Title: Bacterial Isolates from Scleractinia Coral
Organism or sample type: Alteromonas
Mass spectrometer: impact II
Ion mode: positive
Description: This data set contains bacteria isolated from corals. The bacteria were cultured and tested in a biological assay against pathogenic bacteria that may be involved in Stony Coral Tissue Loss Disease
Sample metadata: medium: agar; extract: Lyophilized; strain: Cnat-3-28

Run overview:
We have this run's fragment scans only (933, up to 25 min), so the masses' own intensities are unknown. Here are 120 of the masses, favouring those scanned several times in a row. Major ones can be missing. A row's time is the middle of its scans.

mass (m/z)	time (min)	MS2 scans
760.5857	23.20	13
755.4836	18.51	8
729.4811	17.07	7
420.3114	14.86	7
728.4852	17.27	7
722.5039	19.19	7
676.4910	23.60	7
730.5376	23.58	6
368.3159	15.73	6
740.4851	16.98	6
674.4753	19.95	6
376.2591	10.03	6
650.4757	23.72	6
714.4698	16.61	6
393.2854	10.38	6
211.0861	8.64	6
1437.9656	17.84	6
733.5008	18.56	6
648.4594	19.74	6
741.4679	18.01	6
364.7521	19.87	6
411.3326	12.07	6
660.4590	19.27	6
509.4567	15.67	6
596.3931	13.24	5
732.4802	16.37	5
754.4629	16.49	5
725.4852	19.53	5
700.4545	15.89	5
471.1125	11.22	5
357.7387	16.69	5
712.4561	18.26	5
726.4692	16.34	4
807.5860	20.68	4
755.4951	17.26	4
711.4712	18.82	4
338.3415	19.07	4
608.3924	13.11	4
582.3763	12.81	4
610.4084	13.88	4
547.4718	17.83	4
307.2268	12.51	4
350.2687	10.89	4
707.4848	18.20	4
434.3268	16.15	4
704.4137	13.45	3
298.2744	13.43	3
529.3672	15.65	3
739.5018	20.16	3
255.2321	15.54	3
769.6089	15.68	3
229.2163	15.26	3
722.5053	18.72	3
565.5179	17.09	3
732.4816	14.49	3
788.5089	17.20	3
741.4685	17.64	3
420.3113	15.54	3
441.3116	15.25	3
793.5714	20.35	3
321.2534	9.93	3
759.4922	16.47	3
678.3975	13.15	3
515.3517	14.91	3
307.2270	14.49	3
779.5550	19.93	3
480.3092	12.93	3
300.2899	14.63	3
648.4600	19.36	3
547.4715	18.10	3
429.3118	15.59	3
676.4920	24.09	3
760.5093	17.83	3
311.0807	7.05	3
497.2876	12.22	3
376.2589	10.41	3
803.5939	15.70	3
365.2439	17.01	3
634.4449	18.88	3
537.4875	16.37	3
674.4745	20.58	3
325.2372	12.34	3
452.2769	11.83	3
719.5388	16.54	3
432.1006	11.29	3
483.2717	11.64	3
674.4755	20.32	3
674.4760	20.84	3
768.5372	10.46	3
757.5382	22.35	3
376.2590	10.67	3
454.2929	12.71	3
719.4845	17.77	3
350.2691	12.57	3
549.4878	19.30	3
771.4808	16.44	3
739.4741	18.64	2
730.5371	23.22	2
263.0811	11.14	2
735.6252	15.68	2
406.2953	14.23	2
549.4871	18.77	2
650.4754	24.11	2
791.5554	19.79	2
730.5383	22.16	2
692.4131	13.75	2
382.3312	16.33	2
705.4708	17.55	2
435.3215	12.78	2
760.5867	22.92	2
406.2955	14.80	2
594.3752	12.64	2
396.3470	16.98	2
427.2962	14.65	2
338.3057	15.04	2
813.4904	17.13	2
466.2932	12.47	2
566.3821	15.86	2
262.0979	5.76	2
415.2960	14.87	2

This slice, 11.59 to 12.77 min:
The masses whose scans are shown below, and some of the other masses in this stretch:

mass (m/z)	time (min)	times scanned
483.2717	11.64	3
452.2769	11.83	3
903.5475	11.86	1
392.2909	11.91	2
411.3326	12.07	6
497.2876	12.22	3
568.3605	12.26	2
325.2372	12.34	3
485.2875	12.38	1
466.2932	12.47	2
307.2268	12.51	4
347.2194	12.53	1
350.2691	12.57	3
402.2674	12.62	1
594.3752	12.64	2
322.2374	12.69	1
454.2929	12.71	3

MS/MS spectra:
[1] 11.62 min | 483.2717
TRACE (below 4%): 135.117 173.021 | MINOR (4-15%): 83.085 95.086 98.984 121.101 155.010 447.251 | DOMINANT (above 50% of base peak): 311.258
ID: Likely formula C22H43O9P ([M+H]+, ion C22H44O9P+). Estimated probability 0.97.
Peak assignments:
  447.251 = C22H40O7P+ (loss of 2 H2O)
  311.258 = C19H35O3+
  155.010 = C3H8O5P+
  98.984 = H4O4P+
  95.086 = C7H11+
  83.085 = C6H11+

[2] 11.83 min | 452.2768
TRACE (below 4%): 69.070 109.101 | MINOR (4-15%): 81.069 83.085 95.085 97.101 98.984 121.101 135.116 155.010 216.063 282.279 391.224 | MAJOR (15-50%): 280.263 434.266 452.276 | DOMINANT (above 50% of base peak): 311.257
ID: Lipid: LPE 16:1 (C21H42NO7P, [M+H]+). Double-bond position and branching are not determined.
Peak assignments:
  452.276 = precursor
  434.266 = C21H41NO6P+ (loss of H2O)
  391.224 = C19H36O6P+ (loss of C2H7NO)
  311.257 = C19H35O3+
  282.279 = C18H36NO+
  280.263 = C18H34NO+
  216.063 = C5H15NO6P+
  155.010 = C3H8O5P+
  98.984 = H4O4P+
  97.101 = C7H13+
  95.085 = C7H11+
  83.085 = C6H11+
  81.069 = C6H9+

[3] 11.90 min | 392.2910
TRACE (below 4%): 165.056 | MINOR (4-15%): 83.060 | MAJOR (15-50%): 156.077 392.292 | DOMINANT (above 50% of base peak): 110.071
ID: Likely formula C22H37N3O3 ([M+H]+, ion C22H38N3O3+). Estimated probability 1.00. Likely class: Carboxylic acids and derivatives.
Peak assignments:
  392.292 = precursor
  156.077 = C6H10N3O2+
  110.071 = C5H8N3+
  83.060 = C4H7N2+

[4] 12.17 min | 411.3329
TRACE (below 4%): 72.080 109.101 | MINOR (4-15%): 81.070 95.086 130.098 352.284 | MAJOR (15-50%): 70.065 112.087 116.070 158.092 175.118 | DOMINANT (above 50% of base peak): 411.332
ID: A weak lead: FA 16:1 amide of arginine, C22H42N4O3, [M+H]+. Estimated probability 0.66.
Peak assignments:
  411.332 = precursor
  352.284 = C21H38NO3+ (loss of CH5N3)
  175.118 = C6H15N4O2+
  158.092 = C6H12N3O2+
  130.098 = C5H12N3O+
  116.070 = C5H10NO2+
  112.087 = C5H10N3+
  109.101 = C8H13+
  95.086 = C7H11+
  81.070 = C6H9+
  72.080 = C4H10N+
  70.065 = C4H8N+

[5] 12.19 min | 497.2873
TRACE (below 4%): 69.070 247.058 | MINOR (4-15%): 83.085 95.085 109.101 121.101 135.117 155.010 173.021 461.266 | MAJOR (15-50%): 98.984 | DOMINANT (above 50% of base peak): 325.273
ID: Likely formula C23H45O9P ([M+H]+, ion C23H46O9P+). Estimated probability 0.98.
Peak assignments:
  461.266 = C23H42O7P+ (loss of 2 H2O)
  325.273 = C20H37O3+
  173.021 = C3H10O6P+
  155.010 = C3H8O5P+
  109.101 = C8H13+
  98.984 = H4O4P+
  95.085 = C7H11+
  83.085 = C6H11+

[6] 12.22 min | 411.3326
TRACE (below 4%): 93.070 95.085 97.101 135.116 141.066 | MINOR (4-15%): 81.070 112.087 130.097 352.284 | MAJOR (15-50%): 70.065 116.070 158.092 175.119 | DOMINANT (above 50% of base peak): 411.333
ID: A weak lead: FA 16:1 amide of arginine, C22H42N4O3, [M+H]+. Estimated probability 0.65.
Peak assignments:
  411.333 = precursor
  352.284 = C21H38NO3+ (loss of CH5N3)
  175.119 = C6H15N4O2+
  158.092 = C6H12N3O2+
  141.066 = C6H9N2O2+
  130.097 = C5H12N3O+
  116.070 = C5H10NO2+
  112.087 = C5H10N3+
  97.101 = C7H13+
  95.085 = C7H11+
  93.070 = C7H9+
  81.070 = C6H9+
  70.065 = C4H8N+

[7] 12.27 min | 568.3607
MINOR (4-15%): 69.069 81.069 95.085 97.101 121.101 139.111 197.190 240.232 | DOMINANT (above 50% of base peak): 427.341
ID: Composition C27H55NO9P+; not identified further. Estimated probability 0.97.
Peak assignments:
  427.341 = C25H47O5+
  240.232 = C15H30NO+
  197.190 = C13H25O+
  139.111 = C9H15O+
  97.101 = C7H13+
  95.085 = C7H11+
  81.069 = C6H9+
  69.069 = C5H9+

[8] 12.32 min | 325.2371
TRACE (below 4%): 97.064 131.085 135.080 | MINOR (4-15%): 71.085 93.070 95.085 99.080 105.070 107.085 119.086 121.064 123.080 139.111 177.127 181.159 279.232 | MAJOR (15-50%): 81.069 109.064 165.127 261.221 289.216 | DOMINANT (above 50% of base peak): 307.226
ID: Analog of FA 18:2;O; mass difference +27.9949, +CO. Likely C19H32O4, observed as [M+H]+. The scaffold is a hypothesis.
Peak assignments:
  307.226 = C19H31O3+ (loss of H2O)
  289.216 = C19H29O2+ (loss of 2 H2O)
  279.232 = C18H31O2+ (loss of CH2O2)
  261.221 = C18H29O+ (loss of CH2O2 + H2O)
  181.159 = C12H21O+
  177.127 = C12H17O+
  165.127 = C11H17O+
  139.111 = C9H15O+
  135.080 = C9H11O+
  131.085 = C10H11+
  123.080 = C8H11O+
  121.064 = C8H9O+
  119.086 = C9H11+
  109.064 = C7H9O+
  107.085 = C8H11+
  105.070 = C8H9+
  99.080 = C6H11O+
  95.085 = C7H11+
  93.070 = C7H9+
  81.069 = C6H9+

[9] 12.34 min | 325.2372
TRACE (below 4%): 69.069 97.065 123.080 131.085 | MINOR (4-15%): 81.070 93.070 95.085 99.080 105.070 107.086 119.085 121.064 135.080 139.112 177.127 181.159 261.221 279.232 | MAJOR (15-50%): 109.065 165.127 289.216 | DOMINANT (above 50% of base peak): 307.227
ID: Level 3: related to FA 18:2;O, with +CO (+27.9949 Da). Formula C19H32O4, [M+H]+. Treat the relationship as a lead only.
Peak assignments:
  307.227 = C19H31O3+ (loss of H2O)
  289.216 = C19H29O2+ (loss of 2 H2O)
  279.232 = C18H31O2+ (loss of CH2O2)
  261.221 = C18H29O+ (loss of CH2O2 + H2O)
  181.159 = C12H21O+
  177.127 = C12H17O+
  165.127 = C11H17O+
  139.112 = C9H15O+
  135.080 = C9H11O+
  131.085 = C10H11+
  123.080 = C8H11O+
  121.064 = C8H9O+
  119.085 = C9H11+
  109.065 = C7H9O+
  107.086 = C8H11+
  105.070 = C8H9+
  99.080 = C6H11O+
  95.085 = C7H11+
  93.070 = C7H9+
  81.070 = C6H9+

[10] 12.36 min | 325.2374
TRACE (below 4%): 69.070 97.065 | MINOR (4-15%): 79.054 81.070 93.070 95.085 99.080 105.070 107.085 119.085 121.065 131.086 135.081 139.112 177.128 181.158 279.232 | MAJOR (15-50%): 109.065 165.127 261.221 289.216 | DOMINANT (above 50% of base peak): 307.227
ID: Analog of FA 18:2;O; mass difference +27.9949, +CO. So [M+H]+ of C19H32O4. The scaffold is a hypothesis.
Peak assignments:
  307.227 = C19H31O3+ (loss of H2O)
  289.216 = C19H29O2+ (loss of 2 H2O)
  279.232 = C18H31O2+ (loss of CH2O2)
  261.221 = C18H29O+ (loss of CH2O2 + H2O)
  181.158 = C12H21O+
  177.128 = C12H17O+
  165.127 = C11H17O+
  139.112 = C9H15O+
  135.081 = C9H11O+
  131.086 = C10H11+
  121.065 = C8H9O+
  119.085 = C9H11+
  109.065 = C7H9O+
  107.085 = C8H11+
  105.070 = C8H9+
  99.080 = C6H11O+
  95.085 = C7H11+
  93.070 = C7H9+
  81.070 = C6H9+
  79.054 = C6H7+

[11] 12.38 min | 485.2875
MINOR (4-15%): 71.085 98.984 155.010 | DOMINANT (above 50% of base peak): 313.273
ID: Probably LPG 16:0, C22H45O9P, as [M+H]+. Estimated probability 0.82.
Peak assignments:
  313.273 = C19H37O3+
  155.010 = C3H8O5P+
  98.984 = H4O4P+
  71.085 = C5H11+

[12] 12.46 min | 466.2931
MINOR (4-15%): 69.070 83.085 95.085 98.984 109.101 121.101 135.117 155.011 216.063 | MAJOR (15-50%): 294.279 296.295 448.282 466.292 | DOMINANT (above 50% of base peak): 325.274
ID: Level 3: LPE 17:1 | C22H44NO7P | [M+H]+.
Peak assignments:
  466.292 = precursor
  448.282 = C22H43NO6P+ (loss of H2O)
  325.274 = C20H37O3+
  296.295 = C19H38NO+
  294.279 = C19H36NO+
  216.063 = C5H15NO6P+
  155.011 = C3H8O5P+
  109.101 = C8H13+
  98.984 = H4O4P+
  95.085 = C7H11+
  83.085 = C6H11+
  69.070 = C5H9+

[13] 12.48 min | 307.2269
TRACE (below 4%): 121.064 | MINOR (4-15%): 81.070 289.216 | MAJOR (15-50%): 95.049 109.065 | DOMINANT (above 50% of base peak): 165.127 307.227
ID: Composition C19H31O3+; not identified further. Estimated probability 0.99.
Peak assignments:
  307.227 = precursor
  289.216 = C19H29O2+ (loss of H2O)
  165.127 = C11H17O+
  109.065 = C7H9O+
  95.049 = C6H7O+
  81.070 = C6H9+
Chance of each structure for C19H30O3 [M+H]+:
  9-(3-methyl-5-pentylfuran-2-yl)non-8-enoic acid, CCCCCc1cc(C)c(C=CCCCCCCC(=O)O)o1: 0.26
  other: 0.74

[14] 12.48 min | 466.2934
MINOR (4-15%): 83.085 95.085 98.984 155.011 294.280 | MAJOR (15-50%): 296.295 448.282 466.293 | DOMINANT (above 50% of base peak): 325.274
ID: Level 3: LPE 17:1 | C22H44NO7P | [M+H]+.
Peak assignments:
  466.293 = precursor
  448.282 = C22H43NO6P+ (loss of H2O)
  325.274 = C20H37O3+
  296.295 = C19H38NO+
  294.280 = C19H36NO+
  155.011 = C3H8O5P+
  98.984 = H4O4P+
  95.085 = C7H11+
  83.085 = C6H11+

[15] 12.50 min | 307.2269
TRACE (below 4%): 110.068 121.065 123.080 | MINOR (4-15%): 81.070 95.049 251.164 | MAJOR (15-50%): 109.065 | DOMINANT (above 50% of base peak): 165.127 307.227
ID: Likely formula C19H30O3 ([M+H]+, ion C19H31O3+). Estimated probability 0.75.
Peak assignments:
  307.227 = precursor
  251.164 = C15H23O3+ (loss of C4H8)
  165.127 = C11H17O+
  123.080 = C8H11O+
  109.065 = C7H9O+
  95.049 = C6H7O+
  81.070 = C6H9+
Chance of each structure for C19H30O3 [M+H]+:
  9-(3-methyl-5-pentylfuran-2-yl)non-8-enoic acid, CCCCCc1cc(C)c(C=CCCCCCCC(=O)O)o1: 0.20
  other: 0.80

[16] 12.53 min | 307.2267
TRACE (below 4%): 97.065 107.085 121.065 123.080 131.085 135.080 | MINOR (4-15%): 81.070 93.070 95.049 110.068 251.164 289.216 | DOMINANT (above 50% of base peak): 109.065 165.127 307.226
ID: Composition C19H31O3+; not identified further. Estimated probability 1.00.
Peak assignments:
  307.226 = precursor
  289.216 = C19H29O2+ (loss of H2O)
  251.164 = C15H23O3+ (loss of C4H8)
  165.127 = C11H17O+
  123.080 = C8H11O+
  121.065 = C8H9O+
  109.065 = C7H9O+
  107.085 = C8H11+
  95.049 = C6H7O+
  93.070 = C7H9+
  81.070 = C6H9+

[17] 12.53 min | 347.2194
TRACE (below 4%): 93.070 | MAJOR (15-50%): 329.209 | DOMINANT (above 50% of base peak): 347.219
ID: Best ion formula, uncertain: C19H32NaO4+. This ion alone may not settle the call. Estimated probability 0.64.
Peak assignments:
  347.219 = precursor
  329.209 = C19H30NaO3+ (loss of H2O)
  93.070 = C7H9+

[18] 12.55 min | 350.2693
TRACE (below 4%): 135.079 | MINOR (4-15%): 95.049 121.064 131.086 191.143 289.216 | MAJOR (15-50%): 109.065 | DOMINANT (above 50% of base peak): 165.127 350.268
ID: Composition C21H36NO3+; not identified further. Estimated probability 0.99.
Peak assignments:
  350.268 = precursor
  289.216 = C19H29O2+ (loss of C2H7NO)
  191.143 = C13H19O+
  165.127 = C11H17O+
  131.086 = C10H11+
  121.064 = C8H9O+
  109.065 = C7H9O+
  95.049 = C6H7O+

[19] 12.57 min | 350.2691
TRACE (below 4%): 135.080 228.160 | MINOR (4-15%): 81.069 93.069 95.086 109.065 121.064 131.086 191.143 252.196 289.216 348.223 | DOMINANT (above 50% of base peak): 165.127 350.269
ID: Composition C21H36NO3+; not identified further. Estimated probability 0.99.
Peak assignments:
  350.269 = precursor
  289.216 = C19H29O2+ (loss of C2H7NO)
  252.196 = C15H26NO2+ (loss of C6H10O)
  228.160 = C12H22NO3+
  191.143 = C13H19O+
  165.127 = C11H17O+
  135.080 = C9H11O+
  131.086 = C10H11+
  121.064 = C8H9O+
  109.065 = C7H9O+
  95.086 = C7H11+
  93.069 = C7H9+
  81.069 = C6H9+

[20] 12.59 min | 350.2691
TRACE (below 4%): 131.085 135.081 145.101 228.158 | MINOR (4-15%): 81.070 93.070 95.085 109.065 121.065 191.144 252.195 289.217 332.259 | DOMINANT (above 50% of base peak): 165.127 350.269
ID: Composition C21H36NO3+; not identified further. Estimated probability 0.99.
Peak assignments:
  350.269 = precursor
  332.259 = C21H34NO2+ (loss of H2O)
  289.217 = C19H29O2+ (loss of C2H7NO)
  252.195 = C15H26NO2+ (loss of C6H10O)
  228.158 = C12H22NO3+
  191.144 = C13H19O+
  165.127 = C11H17O+
  145.101 = C11H13+
  131.085 = C10H11+
  121.065 = C8H9O+
  109.065 = C7H9O+
  95.085 = C7H11+
  93.070 = C7H9+
  81.070 = C6H9+

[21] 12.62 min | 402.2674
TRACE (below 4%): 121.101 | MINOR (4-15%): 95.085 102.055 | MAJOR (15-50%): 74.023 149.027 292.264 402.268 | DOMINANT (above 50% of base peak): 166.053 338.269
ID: Likely formula C21H39NO4S ([M+H]+, ion C21H40NO4S+). Estimated probability 0.96.
Peak assignments:
  402.268 = precursor
  338.269 = C20H36NO3+ (loss of CH4OS)
  292.264 = C19H34NO+
  166.053 = C5H12NO3S+
  149.027 = C5H9O3S+
  102.055 = C4H8NO2+
  95.085 = C7H11+
  74.023 = C2H4NO2+

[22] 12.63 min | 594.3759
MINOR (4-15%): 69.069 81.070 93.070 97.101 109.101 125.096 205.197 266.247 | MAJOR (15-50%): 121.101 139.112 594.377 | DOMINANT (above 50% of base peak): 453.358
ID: Composition C29H57NO9P+; not identified further. Estimated probability 0.92.
Peak assignments:
  594.377 = precursor
  453.358 = C27H49O5+
  266.247 = C17H32NO+
  139.112 = C9H15O+
  125.096 = C8H13O+
  109.101 = C8H13+
  97.101 = C7H13+
  93.070 = C7H9+
  81.070 = C6H9+
  69.069 = C5H9+

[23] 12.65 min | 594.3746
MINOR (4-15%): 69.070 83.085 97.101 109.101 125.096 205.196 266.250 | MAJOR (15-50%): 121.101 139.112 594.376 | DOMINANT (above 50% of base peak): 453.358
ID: Composition C29H57NO9P+; not identified further. Estimated probability 0.92. Likely class: Glycerophospholipids.
Peak assignments:
  594.376 = precursor
  453.358 = C27H49O5+
  139.112 = C9H15O+
  125.096 = C8H13O+
  109.101 = C8H13+
  97.101 = C7H13+
  83.085 = C6H11+
  69.070 = C5H9+

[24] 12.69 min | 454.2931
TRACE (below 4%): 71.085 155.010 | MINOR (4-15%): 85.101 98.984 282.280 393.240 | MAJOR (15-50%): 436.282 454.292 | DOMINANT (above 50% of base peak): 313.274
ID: Lipid: LPE 16:0 (C21H44NO7P, [M+H]+).
Peak assignments:
  454.292 = precursor
  436.282 = C21H43NO6P+ (loss of H2O)
  393.240 = C19H38O6P+ (loss of C2H7NO)
  313.274 = C19H37O3+
  282.280 = C18H36NO+
  98.984 = H4O4P+
  85.101 = C6H13+

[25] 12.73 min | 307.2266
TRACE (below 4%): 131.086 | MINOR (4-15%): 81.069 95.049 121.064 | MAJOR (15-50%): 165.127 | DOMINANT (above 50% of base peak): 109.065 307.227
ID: Likely formula C19H30O3 ([M+H]+, ion C19H31O3+). Estimated probability 0.74.
Peak assignments:
  307.227 = precursor
  165.127 = C11H17O+
  131.086 = C10H11+
  121.064 = C8H9O+
  109.065 = C7H9O+
  95.049 = C6H7O+
  81.069 = C6H9+
Chance of each structure for C19H30O3 [M+H]+:
  9-(3-methyl-5-pentylfuran-2-yl)non-8-enoic acid, CCCCCc1cc(C)c(C=CCCCCCCC(=O)O)o1: 0.20
  other: 0.80

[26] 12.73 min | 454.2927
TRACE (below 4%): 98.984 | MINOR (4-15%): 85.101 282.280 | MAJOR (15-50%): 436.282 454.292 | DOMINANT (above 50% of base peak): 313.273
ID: Level 3: LPE 16:0 | C21H44NO7P | [M+H]+.
Peak assignments:
  454.292 = precursor
  436.282 = C21H43NO6P+ (loss of H2O)
  313.273 = C19H37O3+
  282.280 = C18H36NO+
  85.101 = C6H13+

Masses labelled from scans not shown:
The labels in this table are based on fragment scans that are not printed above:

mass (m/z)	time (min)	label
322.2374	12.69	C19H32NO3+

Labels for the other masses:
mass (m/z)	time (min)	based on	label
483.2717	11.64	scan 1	probably C22H43O9P [M+H]+
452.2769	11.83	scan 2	LPE 16:1, C21H42NO7P [M+H]+
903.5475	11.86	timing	probably [2M+H]+ of the molecule that gives 452.2769 (LPE 16:1)
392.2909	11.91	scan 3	probably C22H37N3O3 [M+H]+
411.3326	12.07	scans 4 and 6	tentatively FA 16:1 amide of arginine, C22H42N4O3 [M+H]+
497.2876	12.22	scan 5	probably C23H45O9P [M+H]+
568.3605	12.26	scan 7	C27H55NO9P+
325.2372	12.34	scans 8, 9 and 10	probably C19H32O4 [M+H]+
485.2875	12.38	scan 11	likely LPG 16:0, C22H45O9P [M+H]+
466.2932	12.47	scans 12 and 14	LPE 17:1, C22H44NO7P [M+H]+
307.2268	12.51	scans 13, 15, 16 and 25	probably C19H30O3 [M+H]+
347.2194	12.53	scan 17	tentatively C19H32NaO4+
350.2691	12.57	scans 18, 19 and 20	C21H36NO3+
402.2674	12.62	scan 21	probably C21H39NO4S [M+H]+
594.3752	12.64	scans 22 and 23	C29H57NO9P+
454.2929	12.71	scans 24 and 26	LPE 16:0, C21H44NO7P [M+H]+

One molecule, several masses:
- At 11.83 min, 2 masses probably come from one molecule, LPE 16:1 (C21H42NO7P): 452.2769 [M+H]+ and 903.5475 [2M+H]+.